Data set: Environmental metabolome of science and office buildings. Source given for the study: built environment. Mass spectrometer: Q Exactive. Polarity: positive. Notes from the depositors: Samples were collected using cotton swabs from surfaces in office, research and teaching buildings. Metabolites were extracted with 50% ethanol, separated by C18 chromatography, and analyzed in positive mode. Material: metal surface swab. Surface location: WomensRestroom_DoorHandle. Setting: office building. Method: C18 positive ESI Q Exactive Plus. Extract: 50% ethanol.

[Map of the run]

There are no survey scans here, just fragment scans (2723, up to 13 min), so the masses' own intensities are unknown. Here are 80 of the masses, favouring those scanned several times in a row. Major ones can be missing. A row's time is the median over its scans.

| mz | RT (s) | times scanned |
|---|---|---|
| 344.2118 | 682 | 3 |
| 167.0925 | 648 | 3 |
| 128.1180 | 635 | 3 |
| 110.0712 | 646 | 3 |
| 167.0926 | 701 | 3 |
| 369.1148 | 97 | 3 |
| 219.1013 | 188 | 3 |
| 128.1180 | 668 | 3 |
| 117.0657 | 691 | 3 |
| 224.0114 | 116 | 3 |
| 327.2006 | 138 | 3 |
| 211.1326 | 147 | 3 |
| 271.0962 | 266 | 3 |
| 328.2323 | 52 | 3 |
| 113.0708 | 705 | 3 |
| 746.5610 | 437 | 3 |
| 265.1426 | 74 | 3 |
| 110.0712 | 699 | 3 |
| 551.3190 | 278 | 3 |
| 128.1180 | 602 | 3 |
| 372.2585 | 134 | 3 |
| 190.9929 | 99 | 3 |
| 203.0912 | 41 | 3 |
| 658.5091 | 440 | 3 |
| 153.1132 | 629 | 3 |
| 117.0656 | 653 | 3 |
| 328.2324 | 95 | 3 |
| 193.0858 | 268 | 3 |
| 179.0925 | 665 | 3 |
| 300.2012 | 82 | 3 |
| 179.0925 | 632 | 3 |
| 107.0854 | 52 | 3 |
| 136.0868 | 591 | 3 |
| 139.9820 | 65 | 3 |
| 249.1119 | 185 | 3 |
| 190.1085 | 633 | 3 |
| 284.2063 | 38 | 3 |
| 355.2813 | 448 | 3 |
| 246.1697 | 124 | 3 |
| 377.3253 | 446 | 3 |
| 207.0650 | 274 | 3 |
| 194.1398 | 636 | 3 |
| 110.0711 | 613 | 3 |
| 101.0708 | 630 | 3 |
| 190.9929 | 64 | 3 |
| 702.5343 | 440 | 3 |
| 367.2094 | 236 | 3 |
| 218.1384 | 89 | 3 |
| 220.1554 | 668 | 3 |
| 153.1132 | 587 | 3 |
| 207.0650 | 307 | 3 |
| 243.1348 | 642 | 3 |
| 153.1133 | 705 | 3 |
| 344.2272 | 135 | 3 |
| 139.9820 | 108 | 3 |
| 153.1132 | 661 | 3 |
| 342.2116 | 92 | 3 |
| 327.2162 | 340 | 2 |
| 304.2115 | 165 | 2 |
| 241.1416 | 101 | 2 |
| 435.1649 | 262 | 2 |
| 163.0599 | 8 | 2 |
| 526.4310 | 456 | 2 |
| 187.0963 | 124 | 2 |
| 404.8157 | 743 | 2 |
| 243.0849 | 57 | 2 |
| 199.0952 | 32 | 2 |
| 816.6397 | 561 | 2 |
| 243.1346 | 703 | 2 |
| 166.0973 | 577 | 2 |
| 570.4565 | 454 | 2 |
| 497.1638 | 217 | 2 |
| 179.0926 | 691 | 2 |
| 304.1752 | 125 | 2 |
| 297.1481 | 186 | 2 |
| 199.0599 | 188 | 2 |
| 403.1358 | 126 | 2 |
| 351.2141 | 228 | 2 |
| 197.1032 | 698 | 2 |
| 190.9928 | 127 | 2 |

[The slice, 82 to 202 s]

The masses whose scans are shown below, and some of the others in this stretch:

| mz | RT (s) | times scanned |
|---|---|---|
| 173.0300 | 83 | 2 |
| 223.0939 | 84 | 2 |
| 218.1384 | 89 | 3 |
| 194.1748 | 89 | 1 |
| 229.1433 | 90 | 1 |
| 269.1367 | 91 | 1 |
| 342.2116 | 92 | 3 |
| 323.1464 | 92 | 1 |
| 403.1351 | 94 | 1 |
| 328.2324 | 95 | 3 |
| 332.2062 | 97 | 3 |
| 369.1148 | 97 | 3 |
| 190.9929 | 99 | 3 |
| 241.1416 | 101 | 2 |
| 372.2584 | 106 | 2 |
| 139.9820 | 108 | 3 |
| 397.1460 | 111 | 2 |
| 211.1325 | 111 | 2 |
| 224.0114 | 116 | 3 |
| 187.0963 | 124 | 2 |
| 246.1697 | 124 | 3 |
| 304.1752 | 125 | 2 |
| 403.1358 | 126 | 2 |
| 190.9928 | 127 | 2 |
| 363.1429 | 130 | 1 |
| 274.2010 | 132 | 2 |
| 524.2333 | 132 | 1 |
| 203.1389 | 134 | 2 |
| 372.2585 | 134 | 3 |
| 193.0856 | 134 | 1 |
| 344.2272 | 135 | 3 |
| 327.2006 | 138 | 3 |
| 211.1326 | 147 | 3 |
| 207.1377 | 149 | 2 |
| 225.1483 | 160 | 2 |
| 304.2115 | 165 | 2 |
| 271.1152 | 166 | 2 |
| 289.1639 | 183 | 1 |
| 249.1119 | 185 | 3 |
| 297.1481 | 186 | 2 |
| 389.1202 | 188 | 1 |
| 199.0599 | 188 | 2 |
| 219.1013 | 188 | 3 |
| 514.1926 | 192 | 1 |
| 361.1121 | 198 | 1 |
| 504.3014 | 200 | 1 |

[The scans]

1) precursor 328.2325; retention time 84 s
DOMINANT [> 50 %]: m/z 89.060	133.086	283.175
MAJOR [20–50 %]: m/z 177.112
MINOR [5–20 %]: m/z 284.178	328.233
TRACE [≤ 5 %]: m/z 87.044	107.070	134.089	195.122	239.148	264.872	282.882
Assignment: [M+NH4]+ of C14H30O7; best candidate, uncertain: CCOCCOCCOCCOCCOCCOCCO. (p = 0.63). Class: Organooxygen compounds.
Annotated peaks:
  89.060 C4H9O2+
  133.086 C6H13O3+
  177.112 C8H17O4+
  239.148 C10H23O6+ loss of C4H11NO
  283.175 C12H27O7+ loss of C2H7N
  328.233 C14H34NO7+ precursor
Chance of each structure for C14H30O7 [M+NH4]+:
  CCOCCOCCOCCOCCOCCOCCO (0.63)
  something else (0.37)

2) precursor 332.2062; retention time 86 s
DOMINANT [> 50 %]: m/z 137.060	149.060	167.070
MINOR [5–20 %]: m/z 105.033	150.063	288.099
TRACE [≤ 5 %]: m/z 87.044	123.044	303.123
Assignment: C16H30NO6+; most likely C16H26O6 as [M+NH4]+. No structure assigned. A better scan would help confirm this. (p = 0.72).
Annotated peaks:
  105.033 C7H5O+
  137.060 C8H9O2+
  149.060 C9H9O2+
  167.070 C9H11O3+

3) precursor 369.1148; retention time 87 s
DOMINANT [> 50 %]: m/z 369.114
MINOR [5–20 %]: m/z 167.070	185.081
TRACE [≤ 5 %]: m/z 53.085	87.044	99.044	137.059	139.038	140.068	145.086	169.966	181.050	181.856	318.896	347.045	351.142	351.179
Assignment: Tentative composition C15H22NaO9+. A better scan would help confirm this. (p = 0.78).
Annotated peaks:
  87.044 C4H7O2+
  99.044 C5H7O2+
  137.059 C8H9O2+
  139.038 C7H7O3+
  145.086 C7H13O3+
  167.070 C9H11O3+
  181.050 C9H9O4+
  185.081 C9H13O4+
  369.114 C15H22NaO9+ precursor
Chance of each structure for C15H22O9 [M+Na]+:
  Deutzioside, CC1=COC(OC2OC(CO)C(O)C(O)C2O)C2C3OC3C(O)C12 (0.14)
  something else (0.86)

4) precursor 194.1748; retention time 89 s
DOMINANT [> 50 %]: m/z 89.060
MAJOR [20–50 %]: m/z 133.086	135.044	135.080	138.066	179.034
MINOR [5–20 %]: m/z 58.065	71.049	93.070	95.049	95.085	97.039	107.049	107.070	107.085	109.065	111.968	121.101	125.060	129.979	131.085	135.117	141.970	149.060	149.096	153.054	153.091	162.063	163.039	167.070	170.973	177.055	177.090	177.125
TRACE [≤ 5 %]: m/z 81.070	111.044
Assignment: Low-mass fragments fit 107.070 C4H11O3+. No confident formula. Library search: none.

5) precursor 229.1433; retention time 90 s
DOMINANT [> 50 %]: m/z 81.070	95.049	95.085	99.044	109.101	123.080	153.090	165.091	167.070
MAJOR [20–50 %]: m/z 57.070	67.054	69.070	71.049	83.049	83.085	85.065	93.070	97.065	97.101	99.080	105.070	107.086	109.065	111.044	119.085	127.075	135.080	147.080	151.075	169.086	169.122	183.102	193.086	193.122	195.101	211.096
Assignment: Precursor loses 2 H2O to 193.122, C2H6O to 183.102, C5H8O4 to 97.101, C6H10O4 to 83.085. Candidate ion formulas, none certain: C12H21O4+ 0.66. The first would be C12H20O4 as [M+H]+. If C12H21O4+: peaks explained: 195.101 C11H15O3+, 193.122 C12H17O2+, 183.102 C10H15O3+, 169.122 C10H17O2+, 169.086 C9H13O3+, 167.070 C9H11O3+, 165.091 C10H13O2+, 153.090 C9H13O2+, 151.075 C9H11O2+, 147.080 C10H11O+, 135.080 C9H11O+, 127.075 C7H11O2+, 123.080 C8H11O+, 119.085 C9H11+, 111.044 C6H7O2+, 109.101 C8H13+, 109.065 C7H9O+, 107.086 C8H11+, 105.070 C8H9+, 99.080 C6H11O+, 99.044 C5H7O2+, 97.101 C7H13+, 97.065 C6H9O+, 95.085 C7H11+, 95.049 C6H7O+, 93.070 C7H9+, 85.065 C5H9O+, 83.085 C6H11+, 83.049 C5H7O+, 81.070 C6H9+, 71.049 C4H7O+, 69.070 C5H9+, 67.054 C5H7+, 57.070 C4H9+. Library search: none.

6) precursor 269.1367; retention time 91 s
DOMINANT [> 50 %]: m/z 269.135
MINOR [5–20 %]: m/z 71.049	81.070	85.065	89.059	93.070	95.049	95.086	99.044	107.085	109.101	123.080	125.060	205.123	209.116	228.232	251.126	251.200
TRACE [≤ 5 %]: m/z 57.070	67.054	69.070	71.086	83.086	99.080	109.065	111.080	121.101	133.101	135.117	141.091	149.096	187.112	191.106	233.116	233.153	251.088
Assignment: Precursor loses H2O to 251.126, 2 H2O to 233.116, C2H4O2 to 209.116, C6H10O5 to 107.085. Low-mass fragments fit 149.096 C10H13O+, 141.091 C8H13O2+, 135.117 C10H15+, 133.101 C10H13+, 125.060 C7H9O2+, 123.080 C8H11O+, 121.101 C9H13+, 111.080 C7H11O+, 109.101 C8H13+, 109.065 C7H9O+, 107.085 C8H11+, 99.080 C6H11O+, 99.044 C5H7O2+, 95.086 C7H11+, 95.049 C6H7O+, 93.070 C7H9+, 89.059 C4H9O2+, 85.065 C5H9O+, 83.086 C6H11+, 81.070 C6H9+, 71.086 C5H11+, 71.049 C4H7O+, 69.070 C5H9+, 67.054 C5H7+, 57.070 C4H9+. No confident formula. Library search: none.

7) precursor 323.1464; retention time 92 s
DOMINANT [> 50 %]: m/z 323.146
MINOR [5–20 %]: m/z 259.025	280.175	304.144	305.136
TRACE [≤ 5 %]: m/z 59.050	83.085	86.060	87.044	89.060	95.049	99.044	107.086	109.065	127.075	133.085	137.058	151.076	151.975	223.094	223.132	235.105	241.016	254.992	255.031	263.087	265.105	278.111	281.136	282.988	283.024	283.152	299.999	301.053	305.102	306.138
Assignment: Tentative composition C15H24NaO6+.

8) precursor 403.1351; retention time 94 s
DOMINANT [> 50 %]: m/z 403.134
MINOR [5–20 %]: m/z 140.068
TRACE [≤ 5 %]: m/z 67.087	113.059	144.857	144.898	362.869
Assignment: Tentative composition C19H24NaO8+. A better scan would help confirm this.

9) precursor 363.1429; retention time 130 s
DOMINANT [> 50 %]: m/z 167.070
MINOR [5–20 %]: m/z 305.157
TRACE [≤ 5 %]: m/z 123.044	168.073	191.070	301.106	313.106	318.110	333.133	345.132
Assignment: Composition C19H23O7+; not identified further. (p = 0.99).
Annotated peaks:
  167.070 C9H11O3+
  313.106 C18H17O5+

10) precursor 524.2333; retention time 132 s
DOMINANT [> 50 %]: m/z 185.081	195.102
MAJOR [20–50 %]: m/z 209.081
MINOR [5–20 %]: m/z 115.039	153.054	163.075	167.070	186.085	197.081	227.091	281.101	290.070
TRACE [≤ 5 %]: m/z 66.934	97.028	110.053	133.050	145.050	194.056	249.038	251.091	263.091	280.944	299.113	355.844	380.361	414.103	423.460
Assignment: C22H38NO13+; most likely C22H34O13 as [M+NH4]+. No structure assigned. (p = 0.98). Class: Organooxygen compounds.
Annotated peaks:
  115.039 C5H7O3+
  145.050 C6H9O4+
  153.054 C8H9O3+
  163.075 C10H11O2+
  167.070 C9H11O3+
  185.081 C9H13O4+
  195.102 C11H15O3+
  197.081 C10H13O4+
  209.081 C11H13O4+
  227.091 C11H15O5+
  251.091 C13H15O5+
  263.091 C14H15O5+
  281.101 C14H17O6+

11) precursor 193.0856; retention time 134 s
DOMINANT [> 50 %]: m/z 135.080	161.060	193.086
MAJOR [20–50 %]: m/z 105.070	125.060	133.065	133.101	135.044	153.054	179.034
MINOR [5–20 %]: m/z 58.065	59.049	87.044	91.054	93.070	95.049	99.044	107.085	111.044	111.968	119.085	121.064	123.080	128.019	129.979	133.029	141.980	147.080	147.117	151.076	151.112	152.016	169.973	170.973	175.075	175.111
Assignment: Composition C11H13O3+; not identified further. (p = 0.99).
Annotated peaks:
  59.049 C3H7O+
  87.044 C4H7O2+
  91.054 C7H7+
  93.070 C7H9+
  95.049 C6H7O+ loss of C5H6O2
  99.044 C5H7O2+ loss of C6H6O
  105.070 C8H9+ loss of C3H4O3
  107.085 C8H11+ loss of C3H2O3
  111.044 C6H7O2+ loss of C5H6O
  119.085 C9H11+ loss of C2H2O3
  121.064 C8H9O+ loss of C3H4O2
  123.080 C8H11O+ loss of C3H2O2
  125.060 C7H9O2+ loss of C4H4O
  133.029 C8H5O2+ loss of C3H8O
  133.065 C9H9O+ loss of C2H4O2
  135.044 C8H7O2+ loss of C3H6O
  135.080 C9H11O+ loss of C2H2O2
  147.080 C10H11O+ loss of CH2O2
  151.076 C9H11O2+ loss of C2H2O
  153.054 C8H9O3+ loss of C3H4
  161.060 C10H9O2+ loss of CH4O
  175.075 C11H11O2+ loss of H2O
  193.086 C11H13O3+ precursor

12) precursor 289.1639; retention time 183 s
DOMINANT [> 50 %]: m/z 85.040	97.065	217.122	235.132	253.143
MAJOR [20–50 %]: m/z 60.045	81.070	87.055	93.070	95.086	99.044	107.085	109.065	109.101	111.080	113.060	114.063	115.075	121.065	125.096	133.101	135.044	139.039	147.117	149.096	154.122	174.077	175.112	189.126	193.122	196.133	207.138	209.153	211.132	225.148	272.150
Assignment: C14H25O6+; most likely C14H24O6 as [M+H]+. No structure assigned. A better scan would help confirm this. (p = 0.76).
Annotated peaks:
  81.070 C6H9+
  93.070 C7H9+
  95.086 C7H11+
  97.065 C6H9O+
  99.044 C5H7O2+
  107.085 C8H11+
  109.065 C7H9O+
  109.101 C8H13+
  111.080 C7H11O+
  113.060 C6H9O2+
  115.075 C6H11O2+
  121.065 C8H9O+
  125.096 C8H13O+
  133.101 C10H13+
  135.044 C8H7O2+
  139.039 C7H7O3+
  147.117 C11H15+
  149.096 C10H13O+
  175.112 C12H15O+
  189.126 C13H17O+
  193.122 C12H17O2+
  207.138 C13H19O2+
  209.153 C13H21O2+ loss of CH4O4
  211.132 C12H19O3+ loss of C2H6O3
  217.122 C14H17O2+
  225.148 C13H21O3+ loss of CH2O2 + H2O
  235.132 C14H19O3+ loss of 3 H2O
  253.143 C14H21O4+ loss of 2 H2O
Chance of each structure for C14H24O6 [M+H]+:
  3,10-dihydroxy-4,9-dimethyldodec-6-enedioic acid, CC(CC=CCC(C)C(O)CC(=O)O)C(O)CC(=O)O (0.31)
  something else (0.69)

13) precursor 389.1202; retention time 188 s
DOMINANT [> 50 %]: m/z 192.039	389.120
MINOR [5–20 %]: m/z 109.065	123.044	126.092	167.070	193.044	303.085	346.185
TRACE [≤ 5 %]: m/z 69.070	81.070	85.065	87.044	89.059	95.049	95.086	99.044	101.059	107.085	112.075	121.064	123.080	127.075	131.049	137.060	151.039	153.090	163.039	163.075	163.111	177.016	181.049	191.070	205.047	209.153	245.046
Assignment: Low-mass fragments fit 167.070 C9H11O3+, 137.060 C8H9O2+, 126.092 C7H12NO+, 123.044 C7H7O2+, 109.065 C7H9O+, 99.044 C5H7O2+, 95.049 C6H7O+, 89.059 C4H9O2+. No confident formula. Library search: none.

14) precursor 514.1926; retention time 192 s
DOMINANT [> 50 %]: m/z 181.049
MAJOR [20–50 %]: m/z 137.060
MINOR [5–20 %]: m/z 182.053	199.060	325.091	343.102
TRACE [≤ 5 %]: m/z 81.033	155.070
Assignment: Tentatively COc1cc(CO)ccc1OC1OC(COC(=O)c2cc(OC)c(O)c(OC)c2)C(O)C(O)C1O or a related isomer (C23H28O12, [M+NH4]+). (p = 0.58). Class: Tannins.
Annotated peaks:
  137.060 C8H9O2+
  181.049 C9H9O4+
  199.060 C9H11O5+
  325.091 C15H17O8+
  343.102 C15H19O9+

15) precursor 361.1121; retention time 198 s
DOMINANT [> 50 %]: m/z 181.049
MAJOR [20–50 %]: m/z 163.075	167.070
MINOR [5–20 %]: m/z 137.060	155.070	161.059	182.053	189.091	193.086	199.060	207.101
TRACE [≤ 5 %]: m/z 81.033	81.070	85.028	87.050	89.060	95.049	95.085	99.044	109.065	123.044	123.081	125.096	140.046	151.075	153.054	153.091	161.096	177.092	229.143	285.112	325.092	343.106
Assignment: C15H21O10+; most likely C15H20O10 as [M+H]+. No structure assigned. (p = 0.75).
Annotated peaks:
  99.044 C5H7O2+
  137.060 C8H9O2+
  155.070 C8H11O3+
  161.059 C10H9O2+
  163.075 C10H11O2+
  167.070 C9H11O3+
  181.049 C9H9O4+
  189.091 C12H13O2+
  193.086 C11H13O3+
  199.060 C9H11O5+
  207.101 C12H15O3+
Chance of each structure for C15H20O10 [M+H]+:
  COc1cc(C(=O)OCC2OC(O)C(O)C(O)C2O)cc(OC)c1O (0.25)
  Benzoic acid + 1O, 2MeO, O-Hex, COc1cc(C(=O)OC2OC(CO)C(O)C(O)C2O)cc(OC)c1O (0.04)
  something else (0.71)

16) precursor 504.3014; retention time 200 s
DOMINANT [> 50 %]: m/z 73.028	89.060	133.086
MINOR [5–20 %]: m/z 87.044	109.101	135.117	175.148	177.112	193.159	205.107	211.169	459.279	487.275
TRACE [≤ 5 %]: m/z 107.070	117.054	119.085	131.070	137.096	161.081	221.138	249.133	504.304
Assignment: C21H46NO12+; most likely C21H42O12 as [M+NH4]+. No structure assigned. (p = 0.91). Class: Carboxylic acids and derivatives.
Annotated peaks:
  73.028 C3H5O2+
  87.044 C4H7O2+
  89.060 C4H9O2+
  109.101 C8H13+
  133.086 C6H13O3+
  135.117 C10H15+
  175.148 C13H19+
  177.112 C8H17O4+
  193.159 C13H21O+
  205.107 C9H17O5+
  211.169 C13H23O2+
  459.279 C20H43O11+ loss of CH3NO
  487.275 C21H43O12+ loss of NH3
  504.304 C21H46NO12+ precursor

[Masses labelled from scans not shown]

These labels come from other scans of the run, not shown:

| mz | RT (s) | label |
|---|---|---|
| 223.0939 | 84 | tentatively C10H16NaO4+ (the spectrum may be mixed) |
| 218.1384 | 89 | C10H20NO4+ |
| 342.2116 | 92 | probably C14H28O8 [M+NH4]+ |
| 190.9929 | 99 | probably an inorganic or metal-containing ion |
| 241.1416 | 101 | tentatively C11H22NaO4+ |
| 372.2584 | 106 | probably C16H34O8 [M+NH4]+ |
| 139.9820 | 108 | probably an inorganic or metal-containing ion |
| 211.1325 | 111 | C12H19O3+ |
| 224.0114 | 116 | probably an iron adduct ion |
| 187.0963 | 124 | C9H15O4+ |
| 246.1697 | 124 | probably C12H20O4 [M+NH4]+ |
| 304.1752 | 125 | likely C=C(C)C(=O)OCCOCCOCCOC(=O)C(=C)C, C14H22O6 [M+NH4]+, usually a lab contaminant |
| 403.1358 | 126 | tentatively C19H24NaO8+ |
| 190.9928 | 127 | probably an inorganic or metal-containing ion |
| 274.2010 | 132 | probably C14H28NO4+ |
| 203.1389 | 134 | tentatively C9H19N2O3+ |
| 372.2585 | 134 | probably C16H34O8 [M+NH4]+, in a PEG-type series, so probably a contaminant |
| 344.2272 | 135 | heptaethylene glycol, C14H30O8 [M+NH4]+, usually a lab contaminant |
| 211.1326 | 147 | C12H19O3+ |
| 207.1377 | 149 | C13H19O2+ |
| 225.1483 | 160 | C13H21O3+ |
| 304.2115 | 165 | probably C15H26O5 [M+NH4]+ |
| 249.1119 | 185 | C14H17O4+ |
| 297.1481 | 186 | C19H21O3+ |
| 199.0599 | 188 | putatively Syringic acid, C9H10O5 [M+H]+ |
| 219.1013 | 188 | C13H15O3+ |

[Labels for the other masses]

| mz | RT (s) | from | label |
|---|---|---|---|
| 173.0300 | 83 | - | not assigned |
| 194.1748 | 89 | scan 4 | not assigned |
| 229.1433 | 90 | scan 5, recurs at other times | not assigned (perhaps background, or a peak's tail) |
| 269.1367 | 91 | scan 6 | not assigned |
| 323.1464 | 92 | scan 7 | tentatively C15H24NaO6+ |
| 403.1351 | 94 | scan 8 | tentatively C19H24NaO8+ |
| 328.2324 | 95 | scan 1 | tentatively CCOCCOCCOCCOCCOCCOCCO, C14H30O7 [M+NH4]+, usually a lab contaminant |
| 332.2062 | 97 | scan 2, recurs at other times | probably C16H26O6 [M+NH4]+ (perhaps background, or a peak's tail) |
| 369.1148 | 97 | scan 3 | tentatively C15H22NaO9+ |
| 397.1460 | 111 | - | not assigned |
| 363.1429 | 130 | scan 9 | C19H23O7+ |
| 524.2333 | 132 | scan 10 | probably C22H34O13 [M+NH4]+ |
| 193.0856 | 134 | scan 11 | C11H13O3+ |
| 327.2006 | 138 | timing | probably [M+H]+ of the molecule that gives 344.2272 (heptaethylene glycol), usually a lab contaminant |
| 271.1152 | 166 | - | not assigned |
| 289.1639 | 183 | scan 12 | probably C14H24O6 [M+H]+ |
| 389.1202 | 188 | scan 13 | not assigned |
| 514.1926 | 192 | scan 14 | tentatively COc1cc(CO)ccc1OC1OC(COC(=O)c2cc(OC)c(O)c(OC)c2)C(O)C(O)C1O or an isomer, C23H28O12 [M+NH4]+ |
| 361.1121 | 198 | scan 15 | probably C15H20O10 [M+H]+ |
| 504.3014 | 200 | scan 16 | probably C21H42O12 [M+NH4]+, in a PEG-type series, so probably a contaminant |

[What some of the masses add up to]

- At 135 s, 2 masses probably come from one molecule, heptaethylene glycol (C14H30O8), usually a lab contaminant: 344.2272 [M+NH4]+ and 327.2006 [M+H]+.